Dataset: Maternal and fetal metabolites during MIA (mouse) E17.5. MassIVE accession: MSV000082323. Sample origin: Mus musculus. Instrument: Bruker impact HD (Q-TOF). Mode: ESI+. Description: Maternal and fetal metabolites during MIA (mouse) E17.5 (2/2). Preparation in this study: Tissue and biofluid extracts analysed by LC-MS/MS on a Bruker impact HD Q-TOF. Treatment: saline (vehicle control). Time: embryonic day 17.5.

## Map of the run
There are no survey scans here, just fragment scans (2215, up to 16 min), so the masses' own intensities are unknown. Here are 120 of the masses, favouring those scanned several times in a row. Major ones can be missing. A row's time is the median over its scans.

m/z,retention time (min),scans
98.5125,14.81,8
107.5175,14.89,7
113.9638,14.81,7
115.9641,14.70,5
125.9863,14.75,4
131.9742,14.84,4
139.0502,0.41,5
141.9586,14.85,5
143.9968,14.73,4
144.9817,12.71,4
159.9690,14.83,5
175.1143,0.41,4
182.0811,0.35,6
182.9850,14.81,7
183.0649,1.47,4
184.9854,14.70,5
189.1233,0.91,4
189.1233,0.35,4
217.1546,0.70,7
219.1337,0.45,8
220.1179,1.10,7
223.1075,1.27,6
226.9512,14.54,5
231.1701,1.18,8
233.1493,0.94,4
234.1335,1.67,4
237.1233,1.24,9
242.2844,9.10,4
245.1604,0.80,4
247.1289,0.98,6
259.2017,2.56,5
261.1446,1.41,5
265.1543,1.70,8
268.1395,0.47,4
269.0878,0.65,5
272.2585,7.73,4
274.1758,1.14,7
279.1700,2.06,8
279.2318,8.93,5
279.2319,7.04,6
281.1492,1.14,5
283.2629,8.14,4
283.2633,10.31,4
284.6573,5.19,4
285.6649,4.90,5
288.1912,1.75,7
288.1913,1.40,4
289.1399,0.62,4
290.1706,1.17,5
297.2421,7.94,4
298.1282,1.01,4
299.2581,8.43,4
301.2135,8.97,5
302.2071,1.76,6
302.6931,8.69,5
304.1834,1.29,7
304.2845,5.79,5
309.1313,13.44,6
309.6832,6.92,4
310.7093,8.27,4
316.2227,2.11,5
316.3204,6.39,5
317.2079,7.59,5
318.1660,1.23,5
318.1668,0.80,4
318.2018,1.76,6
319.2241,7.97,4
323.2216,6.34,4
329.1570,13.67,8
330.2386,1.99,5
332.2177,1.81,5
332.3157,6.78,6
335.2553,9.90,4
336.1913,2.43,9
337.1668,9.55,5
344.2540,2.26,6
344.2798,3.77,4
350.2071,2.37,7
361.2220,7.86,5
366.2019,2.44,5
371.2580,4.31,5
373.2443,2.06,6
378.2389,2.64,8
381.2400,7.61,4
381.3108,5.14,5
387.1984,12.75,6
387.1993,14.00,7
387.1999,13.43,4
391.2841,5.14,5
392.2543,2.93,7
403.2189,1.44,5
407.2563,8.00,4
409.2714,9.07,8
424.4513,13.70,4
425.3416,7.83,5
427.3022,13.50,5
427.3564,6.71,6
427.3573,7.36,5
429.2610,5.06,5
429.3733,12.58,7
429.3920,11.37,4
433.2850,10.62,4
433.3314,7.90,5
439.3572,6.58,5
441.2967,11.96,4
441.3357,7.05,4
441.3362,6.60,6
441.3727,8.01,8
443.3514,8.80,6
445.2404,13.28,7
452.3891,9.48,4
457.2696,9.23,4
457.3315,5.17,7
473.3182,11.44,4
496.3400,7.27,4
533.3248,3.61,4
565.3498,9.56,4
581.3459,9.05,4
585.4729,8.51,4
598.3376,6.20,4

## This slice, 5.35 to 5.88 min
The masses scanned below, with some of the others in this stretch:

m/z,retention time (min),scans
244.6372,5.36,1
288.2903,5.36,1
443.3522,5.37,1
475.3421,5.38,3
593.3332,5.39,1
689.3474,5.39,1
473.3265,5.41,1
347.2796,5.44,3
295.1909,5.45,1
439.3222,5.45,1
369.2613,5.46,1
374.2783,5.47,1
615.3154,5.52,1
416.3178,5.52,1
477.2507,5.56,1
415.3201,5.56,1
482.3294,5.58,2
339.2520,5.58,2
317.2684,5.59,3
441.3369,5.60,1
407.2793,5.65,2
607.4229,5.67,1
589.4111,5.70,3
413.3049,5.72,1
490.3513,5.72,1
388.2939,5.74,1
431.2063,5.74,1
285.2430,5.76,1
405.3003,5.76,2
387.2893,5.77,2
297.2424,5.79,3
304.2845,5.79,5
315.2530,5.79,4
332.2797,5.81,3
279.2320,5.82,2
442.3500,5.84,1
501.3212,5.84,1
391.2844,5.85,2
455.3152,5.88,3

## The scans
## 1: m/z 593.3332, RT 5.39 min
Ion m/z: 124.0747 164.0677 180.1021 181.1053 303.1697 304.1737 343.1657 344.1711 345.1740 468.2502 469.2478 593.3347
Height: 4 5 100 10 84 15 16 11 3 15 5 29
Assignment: C33H45N4O6+; most likely C33H44N4O6 as [M+H]+. No structure assigned. Estimated probability 0.95. Class: Tetrapyrroles and derivatives.
Possible structures for C33H44N4O6 [M+H]+ (probability): Urobilinogen, CCC1=C(C)C(Cc2[nH]c(Cc3[nH]c(CC4NC(=O)C(C)=C4CC)c(C)c3CCC(=O)O)c(CCC(=O)O)c2C)NC1=O (0.60); CCC1=C(C)C(Cc2[nH]c(Cc3[nH]c(CC4NC(=O)C(CC)=C4C)c(C)c3CCC(=O)O)c(CCC(=O)O)c2C)NC1=O (0.06); other (0.34)
Annotated peaks: 180.1021 C10H14NO2+; 303.1697 C17H23N2O3+; 343.1657 C19H23N2O4+; 469.2478 C30H33N2O3+; 593.3347 precursor

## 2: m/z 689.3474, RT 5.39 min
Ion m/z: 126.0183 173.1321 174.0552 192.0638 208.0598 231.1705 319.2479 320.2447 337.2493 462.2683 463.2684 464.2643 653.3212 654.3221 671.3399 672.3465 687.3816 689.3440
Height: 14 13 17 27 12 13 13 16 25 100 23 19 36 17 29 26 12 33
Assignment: Low-mass fragments fit 173.1321 C13H17+, 126.0183 C5H4NO3+.

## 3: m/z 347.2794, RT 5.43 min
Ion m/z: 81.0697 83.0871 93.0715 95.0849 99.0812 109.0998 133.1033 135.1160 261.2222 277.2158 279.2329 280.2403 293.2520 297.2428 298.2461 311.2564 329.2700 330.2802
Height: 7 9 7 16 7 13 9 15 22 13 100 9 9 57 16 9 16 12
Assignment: C19H39O5+; most likely C19H38O5 as [M+H]+. No structure assigned. Estimated probability 0.92. Class: Fatty Acyls.
Possible structures for C19H38O5 [M+H]+ (probability): 9,18-dihydroxy-10-methoxyoctadecanoic acid, COC(CCCCCCCCO)C(O)CCCCCCCC(=O)O (0.05); 10,18-dihydroxy-9-methoxyoctadecanoic acid, COC(CCCCCCCC(=O)O)C(O)CCCCCCCCO (0.05); methyl 9,10,18-trihydroxyoctadecanoate, COC(=O)CCCCCCCC(O)C(O)CCCCCCCCO (0.03); other (0.87)
Annotated peaks: 81.0697 C6H9+; 95.0849 C7H11+; 99.0812 C6H11O+; 135.1160 C10H15+; 261.2222 C18H29O+; 277.2158 C18H29O2+; 279.2329 C18H31O2+; 297.2428 C18H33O3+

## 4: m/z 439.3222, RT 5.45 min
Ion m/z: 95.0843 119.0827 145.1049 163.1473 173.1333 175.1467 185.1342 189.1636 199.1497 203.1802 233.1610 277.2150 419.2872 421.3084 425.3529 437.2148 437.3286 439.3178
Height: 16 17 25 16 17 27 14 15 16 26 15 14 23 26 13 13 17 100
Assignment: Best ion formula, uncertain: C29H43O3+. This scan alone may not settle the call.

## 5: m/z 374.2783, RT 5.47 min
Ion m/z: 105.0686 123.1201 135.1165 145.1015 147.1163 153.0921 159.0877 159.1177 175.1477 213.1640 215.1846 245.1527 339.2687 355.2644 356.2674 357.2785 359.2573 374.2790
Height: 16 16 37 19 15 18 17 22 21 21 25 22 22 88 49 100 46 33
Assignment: Best ion formula, uncertain: C24H37O3+. What was isolated is the M+1 isotope of that ion.

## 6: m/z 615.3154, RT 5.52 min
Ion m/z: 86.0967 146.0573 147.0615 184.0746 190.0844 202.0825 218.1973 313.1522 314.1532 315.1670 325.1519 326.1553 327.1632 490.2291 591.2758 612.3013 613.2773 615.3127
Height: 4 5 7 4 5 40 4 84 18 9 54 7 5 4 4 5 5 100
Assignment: Tentatively Urobilinogen, CCC1=C(C)C(Cc2[nH]c(Cc3[nH]c(CC4NC(=O)C(C)=C4CC)c(C)c3CCC(=O)O)c(CCC(=O)O)c2C)NC1=O (C33H44N4O6, [M+Na]+). Estimated probability 0.70. Class: Tetrapyrroles and derivatives.
Possible structures for C33H44N4O6 [M+Na]+ (probability): Urobilinogen, CCC1=C(C)C(Cc2[nH]c(Cc3[nH]c(CC4NC(=O)C(C)=C4CC)c(C)c3CCC(=O)O)c(CCC(=O)O)c2C)NC1=O (0.70); CCC1=C(C)C(Cc2[nH]c(Cc3[nH]c(CC4NC(=O)C(CC)=C4C)c(C)c3CCC(=O)O)c(CCC(=O)O)c2C)NC1=O (0.08); other (0.22)
Annotated peaks: 86.0967 C5H12N+; 146.0573 C7H9NNaO+; 190.0844 C9H13NNaO2+; 202.0825 C7H12N3O4+; 313.1522 C16H22N2NaO3+; 325.1519 C17H22N2NaO3+; 327.1632 C12H24N4NaO5+; 490.2291 C26H33N3NaO5+; 615.3127 precursor

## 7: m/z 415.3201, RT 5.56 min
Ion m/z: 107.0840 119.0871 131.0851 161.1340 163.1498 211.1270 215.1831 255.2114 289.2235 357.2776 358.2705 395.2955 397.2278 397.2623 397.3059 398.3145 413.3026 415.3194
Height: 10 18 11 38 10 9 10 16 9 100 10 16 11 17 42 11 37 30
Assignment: Composition C27H43O3+; not identified further.

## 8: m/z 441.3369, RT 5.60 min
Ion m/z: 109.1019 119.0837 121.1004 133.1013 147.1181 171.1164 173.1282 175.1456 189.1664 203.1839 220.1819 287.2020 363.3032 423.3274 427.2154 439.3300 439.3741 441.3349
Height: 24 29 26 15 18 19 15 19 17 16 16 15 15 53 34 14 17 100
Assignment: Best ion formula, uncertain: C29H45O3+.

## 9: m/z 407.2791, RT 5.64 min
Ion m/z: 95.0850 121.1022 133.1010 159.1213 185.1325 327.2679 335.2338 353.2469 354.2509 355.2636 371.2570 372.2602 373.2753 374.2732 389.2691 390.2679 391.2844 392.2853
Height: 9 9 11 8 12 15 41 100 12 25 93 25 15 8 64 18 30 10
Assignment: C24H39O5+; most likely C24H38O5 as [M+H]+. No structure assigned. Estimated probability 0.73. Class: Steroids and steroid derivatives.
Annotated peaks: 95.0850 C7H11+; 133.1010 C10H13+; 185.1325 C14H17+; 327.2679 C23H35O+ (CH4O4 lost); 353.2469 C24H33O2+ (3 H2O lost); 371.2570 C24H35O3+ (2 H2O lost); 389.2691 C24H37O4+ (H2O lost)

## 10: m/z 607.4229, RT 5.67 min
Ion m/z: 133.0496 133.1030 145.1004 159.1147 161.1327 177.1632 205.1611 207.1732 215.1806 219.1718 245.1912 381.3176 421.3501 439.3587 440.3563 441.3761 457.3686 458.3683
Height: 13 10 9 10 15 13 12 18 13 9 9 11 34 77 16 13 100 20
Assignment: C35H59O8+; most likely C35H58O8 as [M+H]+. No structure assigned. Estimated probability 0.91.
Annotated peaks: 133.0496 C5H9O4+; 145.1004 C11H13+; 161.1327 C12H17+; 177.1632 C13H21+; 439.3587 C30H47O2+; 457.3686 C30H49O3+

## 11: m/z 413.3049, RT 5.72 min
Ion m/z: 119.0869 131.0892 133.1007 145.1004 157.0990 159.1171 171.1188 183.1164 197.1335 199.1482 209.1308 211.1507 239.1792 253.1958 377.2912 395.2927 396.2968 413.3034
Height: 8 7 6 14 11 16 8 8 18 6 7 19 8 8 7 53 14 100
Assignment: Composition C27H41O3+; not identified further. This scan alone may not settle the call. Estimated probability 0.97.
Annotated peaks: 133.1007 C10H13+; 145.1004 C11H13+; 159.1171 C12H15+; 183.1164 C14H15+; 199.1482 C15H19+; 239.1792 C18H23+; 253.1958 C19H25+; 395.2927 C27H39O2+ (H2O lost); 413.3034 precursor

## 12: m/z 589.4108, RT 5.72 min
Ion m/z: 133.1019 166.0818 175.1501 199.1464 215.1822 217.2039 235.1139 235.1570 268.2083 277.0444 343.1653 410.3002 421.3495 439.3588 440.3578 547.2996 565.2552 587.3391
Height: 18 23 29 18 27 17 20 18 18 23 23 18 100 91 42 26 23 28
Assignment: Composition C35H57O7+; not identified further. This scan alone may not settle the call. Much of the strong signal is not assigned to this ion.

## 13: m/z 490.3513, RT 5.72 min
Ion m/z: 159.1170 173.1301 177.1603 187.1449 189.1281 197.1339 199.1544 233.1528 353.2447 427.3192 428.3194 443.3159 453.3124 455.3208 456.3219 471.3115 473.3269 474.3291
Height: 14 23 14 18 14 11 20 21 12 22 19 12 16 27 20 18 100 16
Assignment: Best ion formula, uncertain: C29H48NO5+.

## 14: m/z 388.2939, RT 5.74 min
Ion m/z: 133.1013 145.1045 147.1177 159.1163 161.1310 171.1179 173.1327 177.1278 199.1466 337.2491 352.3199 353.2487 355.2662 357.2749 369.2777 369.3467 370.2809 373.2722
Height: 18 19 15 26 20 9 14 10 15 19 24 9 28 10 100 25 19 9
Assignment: C25H39O3+; most likely C25H42O5 as [M+H-2H2O]+. No structure assigned. What was isolated is the M+1 isotope of that ion. Estimated probability 0.72.

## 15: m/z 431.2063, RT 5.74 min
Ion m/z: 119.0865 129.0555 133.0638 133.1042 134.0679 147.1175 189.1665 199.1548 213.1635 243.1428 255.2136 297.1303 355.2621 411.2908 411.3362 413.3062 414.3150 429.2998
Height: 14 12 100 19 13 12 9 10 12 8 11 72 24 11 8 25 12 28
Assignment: Best ion formula, uncertain: C24H31O7+. This scan alone may not settle the call.

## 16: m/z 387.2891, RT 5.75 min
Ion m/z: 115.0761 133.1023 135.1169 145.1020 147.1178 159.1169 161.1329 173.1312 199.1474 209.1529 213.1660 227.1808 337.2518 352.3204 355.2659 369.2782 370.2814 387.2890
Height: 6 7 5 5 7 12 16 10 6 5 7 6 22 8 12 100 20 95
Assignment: C25H39O3+; most likely C25H42O5 as [M+H-2H2O]+. No structure assigned. Estimated probability 0.78. Class: Steroids and steroid derivatives. This scan alone may not settle the call.
Possible structures for C25H42O5 [M+H-2H2O]+ (probability): COC(=O)CCC(C)C1CCC2C3C(O)C(O)C4CC(O)CCC4(C)C3CCC12C (0.07); COC(=O)CCC(C)C1CCC2C3C(O)CC4(O)CC(O)CCC4(C)C3CCC12C (0.05); other (0.88)
Annotated peaks: 115.0761 C6H11O2+; 135.1169 C10H15+; 145.1020 C11H13+; 159.1169 C12H15+; 161.1329 C12H17+; 199.1474 C15H19+; 209.1529 C13H21O2+; 337.2518 C24H33O+; 369.2782 C25H37O2+ (H2O lost); 387.2890 precursor

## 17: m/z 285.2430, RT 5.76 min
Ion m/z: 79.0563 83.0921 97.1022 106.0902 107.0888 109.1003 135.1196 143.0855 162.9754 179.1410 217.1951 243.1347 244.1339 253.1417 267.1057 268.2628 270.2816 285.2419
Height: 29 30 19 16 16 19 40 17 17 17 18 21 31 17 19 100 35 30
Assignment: Best ion formula, uncertain: C17H33O3+. May be an in-source fragment. Much of the strong signal is not assigned to this ion.

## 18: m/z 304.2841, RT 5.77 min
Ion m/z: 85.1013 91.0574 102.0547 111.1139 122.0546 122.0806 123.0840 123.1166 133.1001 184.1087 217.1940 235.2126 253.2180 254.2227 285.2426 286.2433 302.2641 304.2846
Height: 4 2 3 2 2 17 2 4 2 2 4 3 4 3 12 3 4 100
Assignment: Best ion formula, uncertain: C17H38NO3+.

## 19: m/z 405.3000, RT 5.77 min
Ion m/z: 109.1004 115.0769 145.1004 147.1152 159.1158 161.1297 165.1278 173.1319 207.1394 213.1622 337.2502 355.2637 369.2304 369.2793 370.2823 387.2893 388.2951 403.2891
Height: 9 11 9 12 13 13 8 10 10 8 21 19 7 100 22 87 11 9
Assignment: Elutes with scan 16, and together they fit one molecule, C25H42O5, as [M+H-2H2O]+ there and [M+H-H2O]+ here. The ion is then C25H41O4+.
Annotated peaks: 109.1004 C8H13+; 145.1004 C11H13+; 159.1158 C12H15+; 165.1278 C11H17O+; 173.1319 C13H17+; 355.2637 C24H35O2+; 369.2793 C25H37O2+ (2 H2O lost); 387.2893 C25H39O3+ (H2O lost)

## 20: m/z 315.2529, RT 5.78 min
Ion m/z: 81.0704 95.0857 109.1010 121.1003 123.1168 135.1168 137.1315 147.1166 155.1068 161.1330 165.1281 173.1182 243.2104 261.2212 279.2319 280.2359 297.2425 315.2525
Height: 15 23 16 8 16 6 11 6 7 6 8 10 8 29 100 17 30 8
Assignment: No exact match. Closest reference: FA 18:2;O ([M+H]+ 297.2424), shifted by +18.0106 (+H2O). Ion formula C18H35O4+. The scaffold is a hypothesis.
Annotated peaks: 81.0704 C6H9+; 95.0857 C7H11+; 109.1010 C8H13+; 121.1003 C9H13+; 123.1168 C9H15+; 135.1168 C10H15+; 137.1315 C10H17+; 147.1166 C11H15+; 161.1330 C12H17+; 165.1281 C11H17O+; 243.2104 C18H27+; 261.2212 C18H29O+ (3 H2O lost); 279.2319 C18H31O2+ (2 H2O lost); 297.2425 C18H33O3+ (H2O lost); 315.2525 precursor

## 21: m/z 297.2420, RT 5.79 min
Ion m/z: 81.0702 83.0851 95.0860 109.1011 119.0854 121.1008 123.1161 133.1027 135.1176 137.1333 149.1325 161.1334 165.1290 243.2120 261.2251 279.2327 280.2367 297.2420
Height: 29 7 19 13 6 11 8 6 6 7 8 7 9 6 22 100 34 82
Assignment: Composition C18H33O3+; not identified further. May be an in-source fragment. Estimated probability 1.00.
Annotated peaks: 81.0702 C6H9+; 83.0851 C6H11+; 95.0860 C7H11+; 109.1011 C8H13+; 119.0854 C9H11+; 121.1008 C9H13+; 123.1161 C9H15+; 135.1176 C10H15+; 137.1333 C10H17+; 149.1325 C11H17+; 279.2327 C18H31O2+ (H2O lost); 297.2420 precursor

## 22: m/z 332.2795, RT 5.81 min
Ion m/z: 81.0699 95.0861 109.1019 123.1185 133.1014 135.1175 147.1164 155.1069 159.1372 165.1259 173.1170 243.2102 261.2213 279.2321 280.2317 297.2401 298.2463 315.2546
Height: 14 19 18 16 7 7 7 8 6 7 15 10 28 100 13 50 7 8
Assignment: C18H38NO4+; most likely C18H34O4 as [M+NH4]+. No structure assigned. Estimated probability 0.97.
Annotated peaks: 81.0699 C6H9+; 95.0861 C7H11+; 109.1019 C8H13+; 133.1014 C10H13+; 135.1175 C10H15+; 147.1164 C11H15+; 155.1069 C9H15O2+; 159.1372 C9H19O2+; 173.1170 C9H17O3+; 243.2102 C18H27+; 261.2213 C18H29O+; 279.2321 C18H31O2+ (2 H2O + NH3 lost)

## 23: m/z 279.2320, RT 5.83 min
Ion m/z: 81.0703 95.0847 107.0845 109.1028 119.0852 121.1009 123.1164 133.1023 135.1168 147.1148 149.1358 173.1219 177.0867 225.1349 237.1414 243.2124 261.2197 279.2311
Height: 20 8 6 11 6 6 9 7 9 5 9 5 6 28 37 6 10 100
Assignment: Elutes with scan 22, and the two masses fit one molecule, C18H34O4, as [M+NH4]+ there and [M+H-2H2O]+ here. That would make the ion C18H31O2+.

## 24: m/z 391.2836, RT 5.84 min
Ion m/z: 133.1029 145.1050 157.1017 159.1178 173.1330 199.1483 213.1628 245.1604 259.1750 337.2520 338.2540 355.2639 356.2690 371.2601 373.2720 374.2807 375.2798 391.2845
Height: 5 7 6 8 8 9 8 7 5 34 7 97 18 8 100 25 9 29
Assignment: C24H38O4, [M+H]+: 3a,7k-chenodeoxy-cholic-acid or an isomer (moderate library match). CC(CCC(=O)O)C1CCC2C3C(=O)CC4CC(O)CCC4(C)C3CCC12C. Class: Steroids and steroid derivatives.
Annotated peaks: 173.1330 C13H17+; 199.1483 C15H19+; 213.1628 C16H21+; 337.2520 C24H33O+ (3 H2O lost); 355.2639 C24H35O2+ (2 H2O lost); 373.2720 C24H37O3+ (H2O lost); 374.2807 C24H38O3+•; 391.2845 precursor

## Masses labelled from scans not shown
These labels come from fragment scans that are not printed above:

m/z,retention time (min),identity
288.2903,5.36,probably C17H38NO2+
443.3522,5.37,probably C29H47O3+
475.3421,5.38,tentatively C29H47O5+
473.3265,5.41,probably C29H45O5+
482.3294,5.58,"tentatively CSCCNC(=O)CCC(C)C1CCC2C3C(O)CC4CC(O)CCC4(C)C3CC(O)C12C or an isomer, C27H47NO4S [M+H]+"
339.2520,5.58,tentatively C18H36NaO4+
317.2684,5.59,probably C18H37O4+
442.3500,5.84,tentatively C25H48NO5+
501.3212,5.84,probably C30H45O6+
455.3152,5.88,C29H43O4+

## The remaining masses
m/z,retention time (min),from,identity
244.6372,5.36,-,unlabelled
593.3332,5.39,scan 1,probably C33H44N4O6 [M+H]+
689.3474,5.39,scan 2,unlabelled
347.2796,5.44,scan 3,probably C19H38O5 [M+H]+
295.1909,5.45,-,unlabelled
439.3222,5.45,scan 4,tentatively C29H43O3+
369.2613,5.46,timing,probably [M+Na]+ of the molecule that gives 347.2796 (C19H38O5)
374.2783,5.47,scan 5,perhaps an isotope peak of C24H37O3+
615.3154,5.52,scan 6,"tentatively Urobilinogen, C33H44N4O6 [M+Na]+"
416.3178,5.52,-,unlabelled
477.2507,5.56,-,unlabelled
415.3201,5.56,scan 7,probably C27H43O3+
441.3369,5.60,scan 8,tentatively C29H45O3+
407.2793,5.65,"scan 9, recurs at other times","probably C24H38O5 [M+H]+ (perhaps background, or a peak's tail)"
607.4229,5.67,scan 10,probably C35H58O8 [M+H]+
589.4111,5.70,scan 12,probably C35H57O7+ (the spectrum may be mixed)
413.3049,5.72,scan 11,probably C27H41O3+
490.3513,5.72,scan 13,tentatively C29H48NO5+
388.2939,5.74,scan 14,perhaps an isotope peak of C25H39O3+
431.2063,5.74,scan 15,tentatively C24H31O7+
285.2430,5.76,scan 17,tentatively C17H33O3+ (the spectrum may be mixed)
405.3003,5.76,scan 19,probably C25H40O4 [M+H]+
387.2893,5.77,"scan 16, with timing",probably [M+H-H2O]+ of the molecule that gives 405.3003 (C25H40O4)
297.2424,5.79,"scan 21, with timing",probably [M+H-H2O]+ of the molecule that gives 332.2797 (C18H34O4)
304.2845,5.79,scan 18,tentatively C17H38NO3+
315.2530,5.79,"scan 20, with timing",probably [M+H]+ of the molecule that gives 332.2797 (C18H34O4)
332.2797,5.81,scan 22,probably C18H34O4 [M+NH4]+
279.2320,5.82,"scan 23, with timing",probably [M+H-2H2O]+ of the molecule that gives 332.2797 (C18H34O4)
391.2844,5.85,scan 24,"tentatively 3a,7k-chenodeoxy-cholic-acid or an isomer, C24H38O4 [M+H]+"

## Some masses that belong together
- At 5.44 min, 2 masses probably come from one molecule, C19H38O5: 347.2796 [M+H]+ and 369.2613 [M+Na]+.
- At 5.76 min, 2 masses probably come from one molecule, C25H40O4: 405.3003 [M+H]+ and 387.2893 [M+H-H2O]+.
- At 5.81 min, 4 masses probably come from one molecule, C18H34O4: 332.2797 [M+NH4]+, 315.2530 [M+H]+, 297.2424 [M+H-H2O]+ and 279.2320 [M+H-2H2O]+.